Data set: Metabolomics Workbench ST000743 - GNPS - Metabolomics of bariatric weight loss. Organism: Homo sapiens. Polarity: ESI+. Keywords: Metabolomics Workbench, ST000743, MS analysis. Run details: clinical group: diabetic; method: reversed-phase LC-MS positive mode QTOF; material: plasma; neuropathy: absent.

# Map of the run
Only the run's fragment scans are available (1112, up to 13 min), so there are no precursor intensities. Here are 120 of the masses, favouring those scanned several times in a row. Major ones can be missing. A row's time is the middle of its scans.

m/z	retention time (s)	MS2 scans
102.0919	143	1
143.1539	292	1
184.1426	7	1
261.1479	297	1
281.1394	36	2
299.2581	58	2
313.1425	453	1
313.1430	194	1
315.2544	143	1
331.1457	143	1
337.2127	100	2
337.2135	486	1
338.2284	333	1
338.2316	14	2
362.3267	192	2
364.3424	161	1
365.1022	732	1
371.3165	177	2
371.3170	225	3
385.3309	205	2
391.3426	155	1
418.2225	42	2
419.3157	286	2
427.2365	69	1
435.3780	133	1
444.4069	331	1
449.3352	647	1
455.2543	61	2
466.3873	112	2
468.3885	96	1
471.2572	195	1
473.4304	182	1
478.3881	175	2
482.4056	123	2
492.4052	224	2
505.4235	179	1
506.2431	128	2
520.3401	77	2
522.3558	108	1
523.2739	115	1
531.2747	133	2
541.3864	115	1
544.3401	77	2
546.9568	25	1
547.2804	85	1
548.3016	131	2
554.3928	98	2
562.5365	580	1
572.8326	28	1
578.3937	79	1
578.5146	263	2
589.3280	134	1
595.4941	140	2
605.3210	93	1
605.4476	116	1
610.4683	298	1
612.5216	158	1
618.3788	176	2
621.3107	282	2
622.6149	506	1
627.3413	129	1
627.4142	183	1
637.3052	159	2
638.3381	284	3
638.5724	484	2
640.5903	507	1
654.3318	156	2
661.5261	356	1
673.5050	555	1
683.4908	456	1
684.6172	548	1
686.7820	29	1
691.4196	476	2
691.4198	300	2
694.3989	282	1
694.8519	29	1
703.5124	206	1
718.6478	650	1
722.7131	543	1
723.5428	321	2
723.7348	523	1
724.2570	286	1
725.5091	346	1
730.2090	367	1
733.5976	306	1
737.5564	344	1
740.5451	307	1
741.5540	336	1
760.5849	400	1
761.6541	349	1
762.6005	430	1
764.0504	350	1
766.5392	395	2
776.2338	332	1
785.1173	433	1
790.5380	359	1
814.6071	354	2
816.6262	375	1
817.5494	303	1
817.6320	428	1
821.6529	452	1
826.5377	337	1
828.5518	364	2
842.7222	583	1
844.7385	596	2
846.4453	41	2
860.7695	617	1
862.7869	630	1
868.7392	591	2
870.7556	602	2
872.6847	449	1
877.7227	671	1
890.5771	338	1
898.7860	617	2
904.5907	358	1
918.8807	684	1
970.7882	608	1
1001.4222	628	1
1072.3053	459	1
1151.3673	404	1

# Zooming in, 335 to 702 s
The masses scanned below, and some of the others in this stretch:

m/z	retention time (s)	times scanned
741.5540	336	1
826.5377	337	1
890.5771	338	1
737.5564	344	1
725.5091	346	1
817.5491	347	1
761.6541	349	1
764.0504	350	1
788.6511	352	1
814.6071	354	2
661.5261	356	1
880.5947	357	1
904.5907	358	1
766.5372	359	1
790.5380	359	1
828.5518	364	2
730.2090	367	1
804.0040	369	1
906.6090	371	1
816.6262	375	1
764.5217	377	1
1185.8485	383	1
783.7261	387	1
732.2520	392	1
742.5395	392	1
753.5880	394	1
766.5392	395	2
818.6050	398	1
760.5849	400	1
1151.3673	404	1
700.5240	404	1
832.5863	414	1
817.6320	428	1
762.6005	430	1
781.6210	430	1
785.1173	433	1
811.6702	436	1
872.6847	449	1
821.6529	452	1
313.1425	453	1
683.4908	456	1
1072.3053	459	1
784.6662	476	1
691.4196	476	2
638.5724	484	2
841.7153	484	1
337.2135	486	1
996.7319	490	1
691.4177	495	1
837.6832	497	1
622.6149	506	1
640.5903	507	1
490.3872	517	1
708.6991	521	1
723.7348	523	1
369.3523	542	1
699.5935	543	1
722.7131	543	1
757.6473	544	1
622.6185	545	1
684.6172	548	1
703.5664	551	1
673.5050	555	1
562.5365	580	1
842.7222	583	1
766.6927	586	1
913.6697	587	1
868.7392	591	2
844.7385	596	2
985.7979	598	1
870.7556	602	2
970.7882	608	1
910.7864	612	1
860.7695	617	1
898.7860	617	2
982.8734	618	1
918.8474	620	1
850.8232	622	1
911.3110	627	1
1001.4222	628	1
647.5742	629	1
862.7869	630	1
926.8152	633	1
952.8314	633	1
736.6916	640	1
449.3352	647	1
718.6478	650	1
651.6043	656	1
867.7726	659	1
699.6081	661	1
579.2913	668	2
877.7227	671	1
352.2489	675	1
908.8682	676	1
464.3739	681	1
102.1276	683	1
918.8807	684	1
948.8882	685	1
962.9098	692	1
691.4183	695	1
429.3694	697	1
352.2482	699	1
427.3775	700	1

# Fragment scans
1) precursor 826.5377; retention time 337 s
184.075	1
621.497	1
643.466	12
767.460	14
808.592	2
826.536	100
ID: C46H78NNaO8P+; most likely C46H78NO8P as [M+Na]+. No structure assigned. Estimated probability 1.00.
Assigned peaks: m/z 184.075 C12H10NO+ | m/z 767.460 C43H69NaO8P+ (C3H9N lost) | m/z 826.536 C46H78NNaO8P+ precursor

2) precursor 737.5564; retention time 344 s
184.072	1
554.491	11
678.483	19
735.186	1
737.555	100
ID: C40H79N2NaO6P+; most likely C40H79N2O6P as [M+Na]+. No structure assigned. Estimated probability 0.99.
Assigned peaks: m/z 678.483 C37H70NNaO6P+ (C3H9N lost) | m/z 737.555 C40H79N2NaO6P+ precursor

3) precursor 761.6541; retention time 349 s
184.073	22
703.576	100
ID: Probably SM 38:0;O2, C43H89N2O6P, as [M+H]+. Estimated probability 0.74.
Assigned peaks: m/z 184.073 C5H15NO4P+ | m/z 703.576 C39H80N2O6P+ (C4H10 lost)

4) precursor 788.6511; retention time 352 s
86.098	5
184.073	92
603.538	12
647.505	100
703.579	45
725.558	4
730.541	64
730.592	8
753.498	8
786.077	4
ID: ether phosphatidylcholine; PC O-37:1; C45H90NO7P; [M+H]+.
Assigned peaks: m/z 184.073 C5H15NO4P+ | m/z 703.579 C44H80O4P+

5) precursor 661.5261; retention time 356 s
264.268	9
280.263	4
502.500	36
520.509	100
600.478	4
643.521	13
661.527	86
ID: Probably PE-Cer 34:1;O2, C36H73N2O6P, as [M+H]+. Estimated probability 0.73.
Assigned peaks: m/z 264.268 C18H34N+ | m/z 502.500 C34H64NO+ | m/z 520.509 C34H66NO2+ | m/z 600.478 C34H67NO5P+ (C2H7NO lost) | m/z 661.527 C36H74N2O6P+ precursor

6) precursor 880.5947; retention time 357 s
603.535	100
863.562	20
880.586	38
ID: C45H87NO13P+; most likely C45H83O13P as [M+NH4]+. No structure assigned. Estimated probability 0.99. Class: Glycerophospholipids.
Assigned peaks: m/z 603.535 C39H71O4+ | m/z 863.562 C45H84O13P+ (NH3 lost) | m/z 880.586 C45H87NO13P+ precursor

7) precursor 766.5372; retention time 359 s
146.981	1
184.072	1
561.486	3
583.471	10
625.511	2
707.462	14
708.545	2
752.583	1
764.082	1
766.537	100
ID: The ion is C41H78NNaO8P+. Estimated probability 0.98. Class: Glycerophospholipids.
Assigned peaks: m/z 146.981 C2H5NaO4P+ | m/z 707.462 C38H69NaO8P+ (C3H9N lost) | m/z 766.537 C41H78NNaO8P+ precursor

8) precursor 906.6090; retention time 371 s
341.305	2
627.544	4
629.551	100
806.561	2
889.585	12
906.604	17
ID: Fragments are those of a phosphatidylinositol. Mass fits PI 38:3, C47H85O13P, as [M+NH4]+.
Assigned peaks: m/z 627.544 C38H76O4P+ | m/z 629.551 C41H73O4+ | m/z 906.604 C47H89NO13P+ precursor

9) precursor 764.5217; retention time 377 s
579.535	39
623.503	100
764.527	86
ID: The ion is C43H75NO8P+. Estimated probability 0.98.
Assigned peaks: m/z 579.535 C37H71O4+ | m/z 623.503 C41H67O4+ | m/z 764.527 C43H75NO8P+ precursor

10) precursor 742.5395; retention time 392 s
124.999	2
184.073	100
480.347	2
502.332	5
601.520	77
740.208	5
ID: The ion is C41H77NO8P+. Estimated probability 0.98.
Assigned peaks: m/z 184.073 C5H15NO4P+ | m/z 601.520 C39H69O4+

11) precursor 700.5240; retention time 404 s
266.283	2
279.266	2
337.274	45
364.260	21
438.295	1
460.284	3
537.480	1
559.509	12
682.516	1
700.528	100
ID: Tentatively the lipid PE O-34:3 (C39H74NO7P, [M+H]+). Estimated probability 0.58.
Assigned peaks: m/z 279.266 C19H35O+ | m/z 337.274 C21H37O3+ | m/z 364.260 C18H39NO4P+ | m/z 460.284 C23H43NO6P+ | m/z 559.509 C37H67O3+ | m/z 700.528 C39H75NO7P+ precursor

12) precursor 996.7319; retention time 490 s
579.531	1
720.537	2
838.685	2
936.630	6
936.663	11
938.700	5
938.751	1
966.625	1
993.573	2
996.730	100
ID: The ion is C54H103NNaO13+. Another ion of the same compound would help confirm this.

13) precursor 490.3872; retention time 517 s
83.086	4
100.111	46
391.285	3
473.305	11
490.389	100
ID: C30H52NO4+; most likely C30H51NO4 as [M+H]+. No structure assigned. Estimated probability 0.86.
Assigned peaks: m/z 83.086 C6H11+ | m/z 100.111 C6H14N+ | m/z 391.285 C24H39O4+ (C6H13N lost) | m/z 490.389 C30H52NO4+ precursor

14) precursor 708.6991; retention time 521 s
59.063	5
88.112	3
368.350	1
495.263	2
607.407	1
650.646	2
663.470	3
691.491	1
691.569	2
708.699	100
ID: Low-mass fragments fit 88.112 C5H14N+.

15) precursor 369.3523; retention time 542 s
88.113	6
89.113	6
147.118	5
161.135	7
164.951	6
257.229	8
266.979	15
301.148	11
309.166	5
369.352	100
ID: Best ion formula, uncertain: C27H45+. This scan alone may not settle the call.

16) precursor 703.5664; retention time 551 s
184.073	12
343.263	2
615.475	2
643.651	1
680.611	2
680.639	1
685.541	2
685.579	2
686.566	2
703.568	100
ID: Candidate ion formulas, none certain: C47H75O4+, score 0.45.

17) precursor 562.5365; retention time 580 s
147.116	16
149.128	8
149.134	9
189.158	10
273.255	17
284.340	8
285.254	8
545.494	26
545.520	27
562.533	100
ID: Low-mass fragments fit 149.128 C6H17N2O2+.

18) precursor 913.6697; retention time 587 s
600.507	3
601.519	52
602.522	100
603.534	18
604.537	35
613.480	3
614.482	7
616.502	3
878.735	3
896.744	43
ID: Best ion formula, uncertain: C57H94KO6+.
Assigned peaks: m/z 601.519 C39H69O4+ | m/z 602.522 C39H70O4+• | m/z 603.534 C39H71O4+ | m/z 604.537 C41H73K+•

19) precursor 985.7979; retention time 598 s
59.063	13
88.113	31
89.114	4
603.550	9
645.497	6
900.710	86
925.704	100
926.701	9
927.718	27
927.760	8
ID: The ion is C63H105N2O6+. Another ion of the same compound would help confirm this. Estimated probability 0.96.
Assigned peaks: m/z 88.113 C5H14N+ | m/z 603.550 C43H71O+ | m/z 645.497 C42H65N2O3+ | m/z 900.710 C58H94NO6+ (C5H11N lost) | m/z 927.718 C59H95N2O6+ (C4H10 lost)

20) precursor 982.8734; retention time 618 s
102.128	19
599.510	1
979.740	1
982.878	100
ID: Best ion formula, uncertain: C63H116NO6+. This scan alone may not settle the call. Estimated probability 0.80.

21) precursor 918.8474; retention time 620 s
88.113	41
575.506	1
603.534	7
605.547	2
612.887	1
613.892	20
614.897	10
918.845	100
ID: Best ion formula, uncertain: C58H112NO6+.

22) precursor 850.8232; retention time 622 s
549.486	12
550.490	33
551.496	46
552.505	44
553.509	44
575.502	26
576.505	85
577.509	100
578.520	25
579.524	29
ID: Best ion formula, uncertain: C54H108NO5+. The call may need more than this one scan.

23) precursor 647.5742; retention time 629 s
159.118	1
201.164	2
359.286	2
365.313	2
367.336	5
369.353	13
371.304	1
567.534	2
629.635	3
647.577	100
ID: Probably CE 18:3, C45H74O2, as [M+H]+. Estimated probability 0.76.
Assigned peaks: m/z 201.164 C15H21+ | m/z 367.336 C27H43+ | m/z 369.353 C27H45+ | m/z 647.577 C45H75O2+ precursor

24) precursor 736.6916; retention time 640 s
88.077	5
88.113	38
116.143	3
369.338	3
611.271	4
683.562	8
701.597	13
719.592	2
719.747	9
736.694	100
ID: Low-mass fragments fit 116.143 C7H18N+, 88.113 C5H14N+.

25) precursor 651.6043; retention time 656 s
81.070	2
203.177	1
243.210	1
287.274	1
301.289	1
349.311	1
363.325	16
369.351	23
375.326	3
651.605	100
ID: Tentatively the lipid CE 18:1 (C45H78O2, [M+H]+). Estimated probability 0.60.
Assigned peaks: m/z 81.070 C6H9+ | m/z 243.210 C18H27+ | m/z 287.274 C21H35+ | m/z 349.311 C23H41O2+ | m/z 363.325 C24H43O2+ | m/z 369.351 C27H45+ | m/z 375.326 C25H43O2+ | m/z 651.605 C45H79O2+ precursor

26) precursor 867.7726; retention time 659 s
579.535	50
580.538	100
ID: Best ion formula, uncertain: C55H104NaO5+.
Assigned peaks: m/z 579.535 C37H71O4+

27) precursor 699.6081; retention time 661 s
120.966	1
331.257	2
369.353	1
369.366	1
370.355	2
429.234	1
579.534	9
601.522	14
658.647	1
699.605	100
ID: Best ion formula, uncertain: C47H80NaO2+. Another ion of the same compound would help confirm this.

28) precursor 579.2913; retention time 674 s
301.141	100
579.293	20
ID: Best ion formula, uncertain: C32H44NaO8+. This scan alone may not settle the call. Estimated probability 0.77.

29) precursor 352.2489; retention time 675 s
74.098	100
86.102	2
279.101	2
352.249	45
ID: The ion is C20H34NO4+. This scan alone may not settle the call.

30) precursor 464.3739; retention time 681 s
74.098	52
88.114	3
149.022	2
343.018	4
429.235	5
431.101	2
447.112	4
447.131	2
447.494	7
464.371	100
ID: Best ion formula, uncertain: C28H50NO4+. This scan alone may not settle the call.

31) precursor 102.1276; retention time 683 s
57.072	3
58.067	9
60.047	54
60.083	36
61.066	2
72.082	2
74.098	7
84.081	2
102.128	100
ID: Best ion formula, uncertain: C6H16N+.

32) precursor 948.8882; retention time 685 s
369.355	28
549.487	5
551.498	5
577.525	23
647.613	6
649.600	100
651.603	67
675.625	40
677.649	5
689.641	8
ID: The ion is C60H118NO6+. This scan alone may not settle the call. Estimated probability 0.91.
Assigned peaks: m/z 549.487 C35H65O4+ | m/z 675.625 C44H83O4+ | m/z 689.641 C45H85O4+

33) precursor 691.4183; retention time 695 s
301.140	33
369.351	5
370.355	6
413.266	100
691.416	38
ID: Best ion formula, uncertain: C40H60NaO8+. Estimated probability 0.68.
Assigned peaks: m/z 301.140 C16H22NaO4+ | m/z 691.416 C40H60NaO8+ precursor

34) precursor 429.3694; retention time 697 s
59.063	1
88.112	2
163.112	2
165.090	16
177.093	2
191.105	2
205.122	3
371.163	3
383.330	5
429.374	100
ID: Low-mass fragments fit 163.112 C11H15O+, 88.112 C5H14N+.

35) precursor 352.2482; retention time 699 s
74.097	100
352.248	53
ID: Best ion formula, uncertain: C20H34NO4+. Estimated probability 0.90.
Assigned peaks: m/z 74.097 C4H12N+ | m/z 352.248 C20H34NO4+ precursor

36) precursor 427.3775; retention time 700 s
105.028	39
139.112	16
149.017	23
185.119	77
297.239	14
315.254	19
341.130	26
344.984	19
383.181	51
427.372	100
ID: Low-mass fragments fit 139.112 C9H15O+.

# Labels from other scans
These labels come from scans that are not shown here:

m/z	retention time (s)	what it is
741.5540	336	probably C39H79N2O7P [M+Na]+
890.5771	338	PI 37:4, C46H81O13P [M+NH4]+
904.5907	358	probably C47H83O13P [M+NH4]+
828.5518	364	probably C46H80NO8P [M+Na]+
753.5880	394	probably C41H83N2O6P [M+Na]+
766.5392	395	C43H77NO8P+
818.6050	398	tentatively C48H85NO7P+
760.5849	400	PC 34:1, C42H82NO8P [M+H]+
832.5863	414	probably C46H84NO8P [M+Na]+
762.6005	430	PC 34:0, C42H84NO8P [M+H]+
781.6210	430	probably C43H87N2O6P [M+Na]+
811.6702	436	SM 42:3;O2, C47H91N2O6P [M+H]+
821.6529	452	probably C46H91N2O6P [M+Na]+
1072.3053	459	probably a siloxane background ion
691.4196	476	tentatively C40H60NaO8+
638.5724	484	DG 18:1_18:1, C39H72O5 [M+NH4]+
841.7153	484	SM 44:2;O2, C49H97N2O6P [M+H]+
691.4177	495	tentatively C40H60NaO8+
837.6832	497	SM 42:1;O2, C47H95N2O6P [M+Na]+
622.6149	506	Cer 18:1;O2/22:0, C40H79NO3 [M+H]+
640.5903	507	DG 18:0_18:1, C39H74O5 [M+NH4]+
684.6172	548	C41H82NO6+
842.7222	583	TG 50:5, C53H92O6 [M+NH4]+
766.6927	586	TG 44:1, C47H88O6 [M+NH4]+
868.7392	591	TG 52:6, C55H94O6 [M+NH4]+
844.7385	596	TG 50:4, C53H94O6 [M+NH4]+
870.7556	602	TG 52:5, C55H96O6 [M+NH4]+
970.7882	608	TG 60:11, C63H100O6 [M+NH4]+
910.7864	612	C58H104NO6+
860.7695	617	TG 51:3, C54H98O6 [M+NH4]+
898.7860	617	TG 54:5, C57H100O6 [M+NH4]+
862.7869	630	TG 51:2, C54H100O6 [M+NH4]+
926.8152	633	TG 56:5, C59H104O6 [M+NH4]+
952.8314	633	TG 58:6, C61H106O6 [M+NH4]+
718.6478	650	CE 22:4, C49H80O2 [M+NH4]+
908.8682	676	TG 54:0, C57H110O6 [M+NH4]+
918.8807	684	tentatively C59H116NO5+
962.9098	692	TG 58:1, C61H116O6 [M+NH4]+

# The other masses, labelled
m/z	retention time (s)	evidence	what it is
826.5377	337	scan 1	probably C46H78NO8P [M+Na]+
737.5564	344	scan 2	probably C40H79N2O6P [M+Na]+
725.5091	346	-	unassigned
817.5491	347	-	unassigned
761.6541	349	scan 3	likely SM 38:0;O2, C43H89N2O6P [M+H]+
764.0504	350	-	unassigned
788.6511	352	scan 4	PC O-37:1, C45H90NO7P [M+H]+
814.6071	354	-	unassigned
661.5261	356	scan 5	likely PE-Cer 34:1;O2, C36H73N2O6P [M+H]+
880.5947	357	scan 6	probably C45H83O13P [M+NH4]+
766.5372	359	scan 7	C41H78NNaO8P+
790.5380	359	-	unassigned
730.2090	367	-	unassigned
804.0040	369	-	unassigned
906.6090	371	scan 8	PI 38:3, C47H85O13P [M+NH4]+
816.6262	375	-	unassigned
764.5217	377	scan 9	C43H75NO8P+
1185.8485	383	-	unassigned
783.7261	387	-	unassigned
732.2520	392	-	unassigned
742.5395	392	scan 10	C41H77NO8P+
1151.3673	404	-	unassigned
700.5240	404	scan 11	tentatively PE O-34:3, C39H74NO7P [M+H]+
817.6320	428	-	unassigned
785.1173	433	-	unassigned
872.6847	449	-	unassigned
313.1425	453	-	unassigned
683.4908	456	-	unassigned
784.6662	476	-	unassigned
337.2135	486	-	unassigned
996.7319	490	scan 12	probably C54H103NNaO13+
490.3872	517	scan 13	probably C30H51NO4 [M+H]+
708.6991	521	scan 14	unassigned
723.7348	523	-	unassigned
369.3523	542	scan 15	tentatively C27H45+
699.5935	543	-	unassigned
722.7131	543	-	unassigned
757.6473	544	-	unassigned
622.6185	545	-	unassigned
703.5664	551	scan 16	unassigned
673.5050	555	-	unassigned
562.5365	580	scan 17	unassigned
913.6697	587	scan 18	tentatively C57H94KO6+
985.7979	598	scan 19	probably C63H105N2O6+
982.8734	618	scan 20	tentatively C63H116NO6+
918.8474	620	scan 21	tentatively C58H112NO6+
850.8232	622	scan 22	tentatively C54H108NO5+
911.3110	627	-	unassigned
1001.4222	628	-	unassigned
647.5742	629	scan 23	likely CE 18:3, C45H74O2 [M+H]+
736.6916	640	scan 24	unassigned
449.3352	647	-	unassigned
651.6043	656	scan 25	tentatively CE 18:1, C45H78O2 [M+H]+
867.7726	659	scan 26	tentatively C55H104NaO5+
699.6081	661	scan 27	tentatively C47H80NaO2+
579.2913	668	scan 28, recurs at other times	tentatively C32H44NaO8+ (perhaps background, or a peak's tail)
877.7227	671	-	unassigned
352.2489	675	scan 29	probably C20H34NO4+
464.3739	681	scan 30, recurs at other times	tentatively C28H50NO4+ (perhaps background, or a peak's tail)
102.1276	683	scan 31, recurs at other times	tentatively C6H16N+ (perhaps background, or a peak's tail)
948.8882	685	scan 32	probably C60H118NO6+
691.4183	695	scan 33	tentatively C40H60NaO8+
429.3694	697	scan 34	unassigned
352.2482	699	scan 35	tentatively C20H34NO4+
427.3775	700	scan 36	unassigned